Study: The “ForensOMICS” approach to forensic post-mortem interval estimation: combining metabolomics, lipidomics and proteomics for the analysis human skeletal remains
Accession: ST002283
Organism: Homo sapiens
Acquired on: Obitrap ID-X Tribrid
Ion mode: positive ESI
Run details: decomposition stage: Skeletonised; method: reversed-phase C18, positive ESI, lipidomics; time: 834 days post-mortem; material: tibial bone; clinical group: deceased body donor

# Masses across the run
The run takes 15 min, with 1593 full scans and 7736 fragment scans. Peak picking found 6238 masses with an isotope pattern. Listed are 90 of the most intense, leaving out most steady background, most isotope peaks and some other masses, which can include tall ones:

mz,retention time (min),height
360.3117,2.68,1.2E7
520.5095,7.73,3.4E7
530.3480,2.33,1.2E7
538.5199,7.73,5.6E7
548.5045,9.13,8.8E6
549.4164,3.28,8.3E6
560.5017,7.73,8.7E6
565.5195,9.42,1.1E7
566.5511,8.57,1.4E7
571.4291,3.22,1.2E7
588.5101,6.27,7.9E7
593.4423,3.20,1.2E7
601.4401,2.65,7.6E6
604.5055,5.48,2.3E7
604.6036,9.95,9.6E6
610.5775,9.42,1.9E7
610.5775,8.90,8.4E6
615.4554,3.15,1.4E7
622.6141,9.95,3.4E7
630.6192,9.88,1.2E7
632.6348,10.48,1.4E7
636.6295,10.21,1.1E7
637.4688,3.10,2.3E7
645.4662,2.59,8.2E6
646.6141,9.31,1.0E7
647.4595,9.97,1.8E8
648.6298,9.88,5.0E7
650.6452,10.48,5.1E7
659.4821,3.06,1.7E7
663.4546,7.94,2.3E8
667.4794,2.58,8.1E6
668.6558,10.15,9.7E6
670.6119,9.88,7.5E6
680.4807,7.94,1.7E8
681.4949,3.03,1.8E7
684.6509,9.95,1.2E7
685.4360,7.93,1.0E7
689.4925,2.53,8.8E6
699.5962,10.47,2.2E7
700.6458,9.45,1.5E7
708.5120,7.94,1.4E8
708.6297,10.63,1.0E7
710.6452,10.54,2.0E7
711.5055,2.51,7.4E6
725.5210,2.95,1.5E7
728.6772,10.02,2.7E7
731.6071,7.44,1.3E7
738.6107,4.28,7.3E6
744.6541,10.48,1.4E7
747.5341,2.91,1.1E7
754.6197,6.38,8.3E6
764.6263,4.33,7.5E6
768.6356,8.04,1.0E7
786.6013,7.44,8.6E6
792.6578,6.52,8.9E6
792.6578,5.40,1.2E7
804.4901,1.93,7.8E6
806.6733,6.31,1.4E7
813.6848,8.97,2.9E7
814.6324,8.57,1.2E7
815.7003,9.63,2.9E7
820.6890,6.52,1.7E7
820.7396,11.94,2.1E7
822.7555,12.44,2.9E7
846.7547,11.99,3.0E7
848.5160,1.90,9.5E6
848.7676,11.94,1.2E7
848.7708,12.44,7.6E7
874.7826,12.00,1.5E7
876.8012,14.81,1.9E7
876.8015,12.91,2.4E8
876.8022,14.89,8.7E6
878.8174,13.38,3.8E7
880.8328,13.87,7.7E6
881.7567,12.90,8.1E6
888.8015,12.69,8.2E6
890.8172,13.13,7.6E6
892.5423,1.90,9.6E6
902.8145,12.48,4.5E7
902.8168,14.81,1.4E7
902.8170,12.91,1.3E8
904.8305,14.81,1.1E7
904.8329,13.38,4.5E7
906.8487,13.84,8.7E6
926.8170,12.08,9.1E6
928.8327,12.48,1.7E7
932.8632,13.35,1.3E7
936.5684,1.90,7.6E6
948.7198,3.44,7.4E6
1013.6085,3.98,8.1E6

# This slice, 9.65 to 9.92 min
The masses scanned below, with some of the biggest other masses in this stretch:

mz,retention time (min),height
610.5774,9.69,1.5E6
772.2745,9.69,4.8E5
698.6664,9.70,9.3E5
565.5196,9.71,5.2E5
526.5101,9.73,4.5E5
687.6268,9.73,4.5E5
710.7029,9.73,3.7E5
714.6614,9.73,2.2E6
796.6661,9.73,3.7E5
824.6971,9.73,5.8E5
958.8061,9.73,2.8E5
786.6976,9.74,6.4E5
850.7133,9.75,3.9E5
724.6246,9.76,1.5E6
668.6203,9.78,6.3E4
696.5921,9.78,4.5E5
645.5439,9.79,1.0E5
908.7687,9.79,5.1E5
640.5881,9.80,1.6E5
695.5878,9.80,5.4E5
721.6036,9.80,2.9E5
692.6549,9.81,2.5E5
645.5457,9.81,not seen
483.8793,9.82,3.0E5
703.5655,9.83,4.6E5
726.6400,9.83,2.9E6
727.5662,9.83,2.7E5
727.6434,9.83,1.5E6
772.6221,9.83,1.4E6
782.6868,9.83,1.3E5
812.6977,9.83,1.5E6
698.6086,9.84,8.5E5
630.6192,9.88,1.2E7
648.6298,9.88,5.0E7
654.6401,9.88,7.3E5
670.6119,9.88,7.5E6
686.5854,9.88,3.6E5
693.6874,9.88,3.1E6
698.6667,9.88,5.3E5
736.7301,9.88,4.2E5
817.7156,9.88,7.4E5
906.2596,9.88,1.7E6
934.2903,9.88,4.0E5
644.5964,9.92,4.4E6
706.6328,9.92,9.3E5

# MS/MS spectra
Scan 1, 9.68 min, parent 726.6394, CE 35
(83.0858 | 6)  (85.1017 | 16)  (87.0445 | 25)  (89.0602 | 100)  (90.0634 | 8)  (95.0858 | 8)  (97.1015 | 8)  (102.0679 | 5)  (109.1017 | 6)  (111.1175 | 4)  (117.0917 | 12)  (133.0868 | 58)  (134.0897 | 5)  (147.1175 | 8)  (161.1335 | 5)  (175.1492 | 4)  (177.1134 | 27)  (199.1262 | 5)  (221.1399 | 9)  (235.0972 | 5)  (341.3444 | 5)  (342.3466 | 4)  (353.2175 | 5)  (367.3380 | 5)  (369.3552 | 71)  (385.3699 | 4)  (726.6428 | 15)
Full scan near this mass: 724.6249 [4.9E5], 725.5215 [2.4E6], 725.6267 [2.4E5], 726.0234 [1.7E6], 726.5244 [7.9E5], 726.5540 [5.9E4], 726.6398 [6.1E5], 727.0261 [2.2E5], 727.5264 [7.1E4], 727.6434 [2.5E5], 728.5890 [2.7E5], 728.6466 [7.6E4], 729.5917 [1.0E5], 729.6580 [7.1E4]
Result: Small ions: 109.1017 C8H13+, 97.1015 C7H13+, 95.0858 C7H11+, 89.0602 C4H9O2+, 87.0445 C4H7O2+, 85.1017 C6H13+, 83.0858 C6H11+. Often a marker: 89.0602 (polyethylene glycol unit); isomers are possible. The spectrum may be mixed.

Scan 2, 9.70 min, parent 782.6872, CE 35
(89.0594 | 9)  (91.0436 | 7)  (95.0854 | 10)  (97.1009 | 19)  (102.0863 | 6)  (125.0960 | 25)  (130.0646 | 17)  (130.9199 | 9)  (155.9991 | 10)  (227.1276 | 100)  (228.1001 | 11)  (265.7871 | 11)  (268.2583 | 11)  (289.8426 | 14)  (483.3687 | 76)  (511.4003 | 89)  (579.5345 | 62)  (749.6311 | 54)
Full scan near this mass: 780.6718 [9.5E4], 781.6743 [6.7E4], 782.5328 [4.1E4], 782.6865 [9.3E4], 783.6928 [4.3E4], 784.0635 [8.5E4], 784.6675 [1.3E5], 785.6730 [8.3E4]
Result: Small ions: 130.0646 C9H8N+, 125.0960 C8H13O+, 97.1009 C7H13+, 95.0854 C7H11+, 89.0594 C4H9O2+. Often a marker: 130.0646 (indole methylene); isomers are possible.

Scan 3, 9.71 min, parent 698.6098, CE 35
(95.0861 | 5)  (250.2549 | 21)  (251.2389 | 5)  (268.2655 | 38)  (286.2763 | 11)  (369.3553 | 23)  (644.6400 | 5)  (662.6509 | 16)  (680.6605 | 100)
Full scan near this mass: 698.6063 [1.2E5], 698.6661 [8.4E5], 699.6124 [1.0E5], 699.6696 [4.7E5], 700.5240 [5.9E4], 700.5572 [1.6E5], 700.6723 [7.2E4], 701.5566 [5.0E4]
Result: Best ion formula, uncertain: C45H80NO4+. This scan alone may not settle the call. Some main peaks are unassigned, so the spectrum may be mixed. The spectrum may be mixed.

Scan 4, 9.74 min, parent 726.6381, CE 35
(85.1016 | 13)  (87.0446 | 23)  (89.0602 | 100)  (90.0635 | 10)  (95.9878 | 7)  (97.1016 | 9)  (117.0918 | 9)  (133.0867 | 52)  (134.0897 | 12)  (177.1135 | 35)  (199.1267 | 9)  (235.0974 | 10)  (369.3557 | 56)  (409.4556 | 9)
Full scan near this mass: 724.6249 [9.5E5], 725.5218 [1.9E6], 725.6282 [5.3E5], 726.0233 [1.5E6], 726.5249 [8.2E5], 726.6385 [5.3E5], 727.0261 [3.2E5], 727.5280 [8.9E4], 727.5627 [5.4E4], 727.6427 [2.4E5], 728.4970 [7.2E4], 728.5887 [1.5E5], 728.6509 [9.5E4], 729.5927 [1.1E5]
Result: Small ions: 97.1016 C7H13+, 89.0602 C4H9O2+, 87.0446 C4H7O2+, 85.1016 C6H13+. Often a marker: 89.0602 (polyethylene glycol unit); isomers are possible. The spectrum may be mixed.

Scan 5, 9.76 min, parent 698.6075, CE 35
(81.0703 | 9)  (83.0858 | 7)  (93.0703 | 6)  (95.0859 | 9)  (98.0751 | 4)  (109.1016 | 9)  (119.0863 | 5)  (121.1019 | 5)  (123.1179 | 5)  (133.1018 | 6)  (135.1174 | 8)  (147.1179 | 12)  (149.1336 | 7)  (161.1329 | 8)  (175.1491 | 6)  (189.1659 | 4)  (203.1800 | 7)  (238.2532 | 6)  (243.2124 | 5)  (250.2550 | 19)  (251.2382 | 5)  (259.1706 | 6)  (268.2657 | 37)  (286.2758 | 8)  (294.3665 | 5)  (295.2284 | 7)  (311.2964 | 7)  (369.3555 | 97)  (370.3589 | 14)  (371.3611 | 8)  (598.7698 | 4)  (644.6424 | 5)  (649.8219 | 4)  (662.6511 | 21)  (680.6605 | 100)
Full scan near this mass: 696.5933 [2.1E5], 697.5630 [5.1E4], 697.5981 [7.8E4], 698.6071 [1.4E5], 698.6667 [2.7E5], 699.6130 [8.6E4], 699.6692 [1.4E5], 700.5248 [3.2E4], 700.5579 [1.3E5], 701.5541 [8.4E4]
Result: Best ion formula, uncertain: C45H80NO4+. This scan alone may not settle the call. Some main peaks are unassigned, so the spectrum may be mixed. The spectrum may be mixed.

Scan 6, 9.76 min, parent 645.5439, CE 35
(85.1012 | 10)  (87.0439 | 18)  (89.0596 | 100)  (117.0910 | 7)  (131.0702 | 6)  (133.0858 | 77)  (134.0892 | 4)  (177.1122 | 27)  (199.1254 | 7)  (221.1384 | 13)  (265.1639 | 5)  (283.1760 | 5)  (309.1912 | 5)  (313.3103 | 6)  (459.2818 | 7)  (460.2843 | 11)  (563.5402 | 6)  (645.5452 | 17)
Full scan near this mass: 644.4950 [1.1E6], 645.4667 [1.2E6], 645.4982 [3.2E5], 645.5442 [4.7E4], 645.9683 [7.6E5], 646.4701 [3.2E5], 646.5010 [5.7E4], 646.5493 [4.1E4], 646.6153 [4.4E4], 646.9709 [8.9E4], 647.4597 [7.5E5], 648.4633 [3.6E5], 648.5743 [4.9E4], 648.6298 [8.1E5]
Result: Best ion formula, uncertain: C39H74NaO5+.
Peak formulas, by exact mass: 645.5452 C39H74NaO5+ (precursor); 563.5402 C37H71O3+; 313.3103 C20H41O2+; 131.0702 C6H11O3+; 117.0910 C6H13O2+; 87.0439 C4H7O2+; 85.1012 C6H13+

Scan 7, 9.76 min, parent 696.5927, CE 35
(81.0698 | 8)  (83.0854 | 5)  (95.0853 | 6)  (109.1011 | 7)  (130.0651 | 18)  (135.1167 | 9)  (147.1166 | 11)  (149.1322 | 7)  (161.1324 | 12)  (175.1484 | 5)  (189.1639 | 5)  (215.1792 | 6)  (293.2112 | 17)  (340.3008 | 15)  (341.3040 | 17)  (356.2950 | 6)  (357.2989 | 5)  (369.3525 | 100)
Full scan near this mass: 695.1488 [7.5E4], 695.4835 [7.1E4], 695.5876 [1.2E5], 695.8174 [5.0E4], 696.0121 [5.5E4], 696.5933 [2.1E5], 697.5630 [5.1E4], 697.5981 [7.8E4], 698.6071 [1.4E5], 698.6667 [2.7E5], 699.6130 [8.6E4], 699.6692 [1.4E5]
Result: Probably CE 18:3;O2, C45H74O4, as [M+NH4]+. Estimated probability 0.71.
Peak formulas, by exact mass: 369.3525 C27H45+; 357.2989 C21H41O4+; 356.2950 C24H38NO+; 341.3040 C21H41O3+; 340.3008 C24H38N+; 293.2112 C18H29O3+; 215.1792 C16H23+; 189.1639 C14H21+; 175.1484 C13H19+; 161.1324 C12H17+; 149.1322 C11H17+; 147.1166 C11H15+; 135.1167 C10H15+; 109.1011 C8H13+; 95.0853 C7H11+; 83.0854 C6H11+; 81.0698 C6H9+

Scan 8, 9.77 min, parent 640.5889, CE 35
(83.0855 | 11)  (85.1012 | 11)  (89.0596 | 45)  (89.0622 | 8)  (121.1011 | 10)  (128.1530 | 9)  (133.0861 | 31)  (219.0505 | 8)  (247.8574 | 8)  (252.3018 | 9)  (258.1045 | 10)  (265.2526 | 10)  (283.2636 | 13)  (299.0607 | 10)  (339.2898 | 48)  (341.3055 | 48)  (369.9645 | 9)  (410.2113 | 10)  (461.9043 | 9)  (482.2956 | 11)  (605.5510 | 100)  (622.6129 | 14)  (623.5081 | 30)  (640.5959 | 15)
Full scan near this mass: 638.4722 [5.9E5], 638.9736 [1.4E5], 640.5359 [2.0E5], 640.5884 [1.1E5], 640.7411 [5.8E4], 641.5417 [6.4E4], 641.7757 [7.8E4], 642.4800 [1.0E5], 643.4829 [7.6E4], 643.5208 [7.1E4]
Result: C39H78NO5+; most likely C39H74O5 as [M+NH4]+. No structure assigned. Estimated probability 1.00.
Peak formulas, by exact mass: 605.5510 C39H73O4+; 341.3055 C21H41O3+; 339.2898 C21H39O3+; 283.2636 C18H35O2+; 265.2526 C18H33O+; 121.1011 C9H13+; 85.1012 C6H13+; 83.0855 C6H11+

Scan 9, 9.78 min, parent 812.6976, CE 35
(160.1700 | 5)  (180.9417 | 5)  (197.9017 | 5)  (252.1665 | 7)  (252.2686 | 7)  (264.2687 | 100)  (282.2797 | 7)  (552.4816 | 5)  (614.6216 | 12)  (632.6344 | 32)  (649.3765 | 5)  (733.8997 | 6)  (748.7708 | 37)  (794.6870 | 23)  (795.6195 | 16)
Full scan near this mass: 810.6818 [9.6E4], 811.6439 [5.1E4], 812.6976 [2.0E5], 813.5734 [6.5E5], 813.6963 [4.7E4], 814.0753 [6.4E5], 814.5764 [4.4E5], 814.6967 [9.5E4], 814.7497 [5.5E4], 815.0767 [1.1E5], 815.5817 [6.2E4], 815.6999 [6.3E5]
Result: hexosylceramide; HexCer 18:1;O2/24:0; C48H93NO8; [M+H]+.
Peak formulas, by exact mass: 794.6870 C48H92NO7+; 632.6344 C42H82NO2+; 614.6216 C42H80NO+; 282.2797 C18H36NO+; 264.2687 C18H34N+; 252.2686 C17H34N+; 160.1700 C9H22NO+

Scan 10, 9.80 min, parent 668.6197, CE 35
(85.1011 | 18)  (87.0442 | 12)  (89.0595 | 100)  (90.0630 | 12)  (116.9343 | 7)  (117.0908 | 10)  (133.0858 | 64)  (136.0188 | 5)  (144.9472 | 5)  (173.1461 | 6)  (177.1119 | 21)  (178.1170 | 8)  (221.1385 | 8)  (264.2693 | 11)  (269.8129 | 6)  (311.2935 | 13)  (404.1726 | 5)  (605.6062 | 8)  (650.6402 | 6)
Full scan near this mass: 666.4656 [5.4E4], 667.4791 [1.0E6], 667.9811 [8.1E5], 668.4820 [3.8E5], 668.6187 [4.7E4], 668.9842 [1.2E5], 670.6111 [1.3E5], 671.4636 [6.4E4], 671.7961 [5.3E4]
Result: Best ion formula, uncertain: C41H82NO5+. Estimated probability 0.53. The spectrum may be mixed.
Peak formulas, by exact mass: 311.2935 C20H39O2+; 264.2693 C18H34N+; 117.0908 C6H13O2+; 87.0442 C4H7O2+; 85.1011 C6H13+

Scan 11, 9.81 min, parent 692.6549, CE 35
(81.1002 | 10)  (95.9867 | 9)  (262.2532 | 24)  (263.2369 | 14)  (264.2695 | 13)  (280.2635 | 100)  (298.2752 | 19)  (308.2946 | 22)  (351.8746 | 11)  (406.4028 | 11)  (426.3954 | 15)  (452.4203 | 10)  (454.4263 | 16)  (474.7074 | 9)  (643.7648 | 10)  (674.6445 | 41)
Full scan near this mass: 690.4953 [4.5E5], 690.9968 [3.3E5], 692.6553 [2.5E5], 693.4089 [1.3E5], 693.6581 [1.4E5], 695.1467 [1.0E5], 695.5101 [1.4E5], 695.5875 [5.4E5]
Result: Probably Cer 44:2;O3, C44H85NO4, as [M+H]+. Estimated probability 0.88.
Peak formulas, by exact mass: 674.6445 C44H84NO3+; 454.4263 C28H56NO3+; 426.3954 C26H52NO3+; 406.4028 C27H52NO+; 308.2946 C20H38NO+; 280.2635 C18H34NO+; 263.2369 C18H31O+; 262.2532 C18H32N+

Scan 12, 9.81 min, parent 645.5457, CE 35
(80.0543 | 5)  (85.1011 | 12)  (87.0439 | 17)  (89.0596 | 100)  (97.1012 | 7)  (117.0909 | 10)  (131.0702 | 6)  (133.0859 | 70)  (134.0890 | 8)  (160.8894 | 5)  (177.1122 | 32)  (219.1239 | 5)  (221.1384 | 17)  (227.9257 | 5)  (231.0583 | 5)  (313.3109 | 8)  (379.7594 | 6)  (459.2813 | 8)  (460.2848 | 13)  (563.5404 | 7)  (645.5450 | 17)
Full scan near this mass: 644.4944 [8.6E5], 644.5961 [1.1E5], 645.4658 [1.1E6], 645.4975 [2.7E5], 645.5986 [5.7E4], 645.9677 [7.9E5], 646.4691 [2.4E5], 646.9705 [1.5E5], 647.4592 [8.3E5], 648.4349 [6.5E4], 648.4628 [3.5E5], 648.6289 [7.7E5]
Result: Best ion formula, uncertain: C39H74NaO5+.
Peak formulas, by exact mass: 645.5450 C39H74NaO5+ (precursor); 563.5404 C37H71O3+; 313.3109 C20H41O2+; 131.0702 C6H11O3+; 117.0909 C6H13O2+; 97.1012 C7H13+; 87.0439 C4H7O2+; 85.1011 C6H13+

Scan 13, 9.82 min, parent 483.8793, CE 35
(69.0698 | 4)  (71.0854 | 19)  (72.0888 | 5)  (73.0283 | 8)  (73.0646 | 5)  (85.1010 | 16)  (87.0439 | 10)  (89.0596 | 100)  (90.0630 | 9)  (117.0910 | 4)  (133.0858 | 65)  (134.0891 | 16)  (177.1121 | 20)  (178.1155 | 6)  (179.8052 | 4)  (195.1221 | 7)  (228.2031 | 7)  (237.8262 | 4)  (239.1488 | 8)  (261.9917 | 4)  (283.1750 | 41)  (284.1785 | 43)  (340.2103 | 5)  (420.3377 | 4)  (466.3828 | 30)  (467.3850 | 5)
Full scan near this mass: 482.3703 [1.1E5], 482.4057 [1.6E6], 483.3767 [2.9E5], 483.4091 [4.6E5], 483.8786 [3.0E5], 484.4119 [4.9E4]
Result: Small ions: 89.0596 C4H9O2+, 87.0439 C4H7O2+, 85.1010 C6H13+, 73.0283 C3H5O2+, 71.0854 C5H11+. Often a marker: 89.0596 (polyethylene glycol unit); isomers are possible. The spectrum may be mixed.

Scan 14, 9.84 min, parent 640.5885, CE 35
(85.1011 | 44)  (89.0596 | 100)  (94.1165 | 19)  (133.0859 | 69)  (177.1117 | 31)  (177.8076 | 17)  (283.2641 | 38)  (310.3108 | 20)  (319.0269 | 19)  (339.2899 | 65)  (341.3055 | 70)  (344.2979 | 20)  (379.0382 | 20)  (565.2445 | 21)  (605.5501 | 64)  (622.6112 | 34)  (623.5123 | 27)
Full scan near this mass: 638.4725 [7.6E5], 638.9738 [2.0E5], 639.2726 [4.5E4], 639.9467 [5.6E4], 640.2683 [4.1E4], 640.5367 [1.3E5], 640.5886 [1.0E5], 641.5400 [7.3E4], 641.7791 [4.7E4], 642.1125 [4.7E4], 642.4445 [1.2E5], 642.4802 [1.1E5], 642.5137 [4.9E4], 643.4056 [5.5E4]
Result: Ion formula C39H78NO5+; adduct and structure open. Estimated probability 1.00. Class: Glycerolipids.
Peak formulas, by exact mass: 605.5501 C39H73O4+; 341.3055 C21H41O3+; 339.2899 C21H39O3+; 310.3108 C20H40NO+; 283.2641 C18H35O2+; 85.1011 C6H13+

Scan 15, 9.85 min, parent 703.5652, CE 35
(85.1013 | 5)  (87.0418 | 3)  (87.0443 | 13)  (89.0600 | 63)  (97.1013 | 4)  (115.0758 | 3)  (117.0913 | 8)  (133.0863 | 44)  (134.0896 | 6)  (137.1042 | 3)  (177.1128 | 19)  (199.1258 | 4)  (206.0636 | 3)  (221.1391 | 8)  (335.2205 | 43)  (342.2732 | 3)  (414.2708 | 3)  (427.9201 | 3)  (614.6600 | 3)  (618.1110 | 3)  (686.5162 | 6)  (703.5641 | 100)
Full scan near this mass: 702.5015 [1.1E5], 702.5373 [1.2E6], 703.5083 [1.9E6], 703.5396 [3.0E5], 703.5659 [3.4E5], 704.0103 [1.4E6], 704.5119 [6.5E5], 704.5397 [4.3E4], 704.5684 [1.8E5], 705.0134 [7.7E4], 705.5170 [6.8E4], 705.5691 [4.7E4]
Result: Best ion formula, uncertain: C45H76NaO4+. This ion alone may not settle the call. Estimated probability 0.73. The spectrum may be mixed.
Peak formulas, by exact mass: 703.5641 C45H76NaO4+ (precursor); 335.2205 C20H31O4+; 117.0913 C6H13O2+; 115.0758 C6H11O2+; 97.1013 C7H13+; 87.0443 C4H7O2+; 85.1013 C6H13+

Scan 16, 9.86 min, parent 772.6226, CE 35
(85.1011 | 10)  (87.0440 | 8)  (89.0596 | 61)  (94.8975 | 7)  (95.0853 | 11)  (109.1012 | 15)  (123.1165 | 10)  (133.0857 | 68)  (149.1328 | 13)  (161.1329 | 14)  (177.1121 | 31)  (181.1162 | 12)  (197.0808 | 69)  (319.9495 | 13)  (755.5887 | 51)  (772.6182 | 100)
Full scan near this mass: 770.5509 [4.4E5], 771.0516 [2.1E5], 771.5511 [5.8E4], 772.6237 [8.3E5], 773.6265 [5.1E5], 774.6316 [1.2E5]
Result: Small ions: 161.1329 C12H17+, 149.1328 C11H17+, 123.1165 C9H15+, 109.1012 C8H13+, 95.0853 C7H11+, 89.0596 C4H9O2+, 87.0440 C4H7O2+, 85.1011 C6H13+. Often a marker: 89.0596 (polyethylene glycol unit); isomers are possible.

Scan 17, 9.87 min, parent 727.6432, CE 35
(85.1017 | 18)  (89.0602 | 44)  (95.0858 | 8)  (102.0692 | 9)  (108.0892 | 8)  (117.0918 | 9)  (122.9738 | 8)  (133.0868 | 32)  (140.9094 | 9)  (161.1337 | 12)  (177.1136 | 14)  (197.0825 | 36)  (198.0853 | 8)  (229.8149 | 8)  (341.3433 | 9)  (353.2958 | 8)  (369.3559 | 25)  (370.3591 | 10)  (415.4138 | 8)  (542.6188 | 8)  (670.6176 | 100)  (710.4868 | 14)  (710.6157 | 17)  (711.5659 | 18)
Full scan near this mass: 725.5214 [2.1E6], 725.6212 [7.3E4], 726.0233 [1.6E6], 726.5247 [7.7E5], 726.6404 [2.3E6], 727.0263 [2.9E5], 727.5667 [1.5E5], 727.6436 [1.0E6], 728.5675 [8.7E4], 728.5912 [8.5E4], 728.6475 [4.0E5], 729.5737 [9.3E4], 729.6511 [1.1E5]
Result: Mass differences fit NH3 to 710.6157. Small ions: 95.0858 C7H11+, 89.0602 C4H9O2+, 85.1017 C6H13+. Often a marker: 89.0602 (polyethylene glycol unit); isomers are possible.

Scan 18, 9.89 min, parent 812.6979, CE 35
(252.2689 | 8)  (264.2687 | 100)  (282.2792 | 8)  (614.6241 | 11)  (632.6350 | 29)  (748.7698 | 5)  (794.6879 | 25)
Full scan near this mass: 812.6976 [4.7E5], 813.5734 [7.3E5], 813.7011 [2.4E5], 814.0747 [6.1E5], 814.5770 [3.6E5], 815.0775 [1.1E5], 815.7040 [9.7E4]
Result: Level 3: HexCer 18:1;O2/24:0 | C48H93NO8 | [M+H]+.
Peak formulas, by exact mass: 794.6879 C48H92NO7+; 632.6350 C42H82NO2+; 614.6241 C42H80NO+; 282.2792 C18H36NO+; 264.2687 C18H34N+; 252.2689 C17H34N+

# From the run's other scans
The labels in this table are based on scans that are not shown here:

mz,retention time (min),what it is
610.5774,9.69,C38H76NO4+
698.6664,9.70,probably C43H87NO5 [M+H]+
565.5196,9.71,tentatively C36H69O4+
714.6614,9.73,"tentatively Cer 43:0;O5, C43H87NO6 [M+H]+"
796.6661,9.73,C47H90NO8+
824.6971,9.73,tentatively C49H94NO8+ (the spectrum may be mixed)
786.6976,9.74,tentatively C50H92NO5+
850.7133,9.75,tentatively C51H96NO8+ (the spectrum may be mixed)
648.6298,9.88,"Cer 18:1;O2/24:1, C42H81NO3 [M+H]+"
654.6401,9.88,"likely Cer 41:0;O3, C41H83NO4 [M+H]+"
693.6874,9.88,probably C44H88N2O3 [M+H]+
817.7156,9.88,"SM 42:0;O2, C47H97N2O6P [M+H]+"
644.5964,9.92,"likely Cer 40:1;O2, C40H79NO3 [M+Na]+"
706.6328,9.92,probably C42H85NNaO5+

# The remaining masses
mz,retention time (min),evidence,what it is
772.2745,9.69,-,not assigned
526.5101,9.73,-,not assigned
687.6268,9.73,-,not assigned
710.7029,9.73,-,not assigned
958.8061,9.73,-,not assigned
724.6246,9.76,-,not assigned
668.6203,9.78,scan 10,tentatively C41H82NO5+ (the spectrum may be mixed)
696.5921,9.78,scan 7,"likely CE 18:3;O2, C45H74O4 [M+NH4]+"
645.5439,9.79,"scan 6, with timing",probably [M+Na]+ of the molecule that gives 640.5881 (C39H74O5)
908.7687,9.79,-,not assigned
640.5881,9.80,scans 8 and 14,probably C39H74O5 [M+NH4]+
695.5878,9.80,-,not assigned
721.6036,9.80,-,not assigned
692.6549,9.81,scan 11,"likely Cer 44:2;O3, C44H85NO4 [M+H]+"
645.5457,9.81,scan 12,"tentatively C39H74NaO5+ (not in the survey scan, so doubtful)"
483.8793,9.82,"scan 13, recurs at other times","not assigned (perhaps background, or a peak's tail)"
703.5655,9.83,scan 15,tentatively C45H76NaO4+ (the spectrum may be mixed)
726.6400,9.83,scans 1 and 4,not assigned
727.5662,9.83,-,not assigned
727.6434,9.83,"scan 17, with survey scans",probably an isotope peak of 726.6400
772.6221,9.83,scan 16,not assigned
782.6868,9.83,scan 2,not assigned
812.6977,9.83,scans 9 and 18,"HexCer 18:1;O2/24:0, C48H93NO8 [M+H]+"
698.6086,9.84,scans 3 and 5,tentatively C45H80NO4+ (the spectrum may be mixed)
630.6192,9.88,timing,probably [M+H-H2O]+ of the molecule that gives 648.6298 (Cer 18:1;O2/24:1)
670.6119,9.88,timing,probably [M+Na]+ of the molecule that gives 648.6298 (Cer 18:1;O2/24:1)
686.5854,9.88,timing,probably [M+K]+ of the molecule that gives 648.6298 (Cer 18:1;O2/24:1)
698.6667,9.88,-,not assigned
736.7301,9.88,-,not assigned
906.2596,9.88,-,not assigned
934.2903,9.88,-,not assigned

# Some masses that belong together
- At 9.80 min, 2 masses probably come from one molecule, C39H74O5: 640.5881 [M+NH4]+ and 645.5439 [M+Na]+.
- At 9.88 min, 4 masses probably come from one molecule, Cer 18:1;O2/24:1 (C42H81NO3): 648.6298 [M+H]+, 670.6119 [M+Na]+, 686.5854 [M+K]+ and 630.6192 [M+H-H2O]+.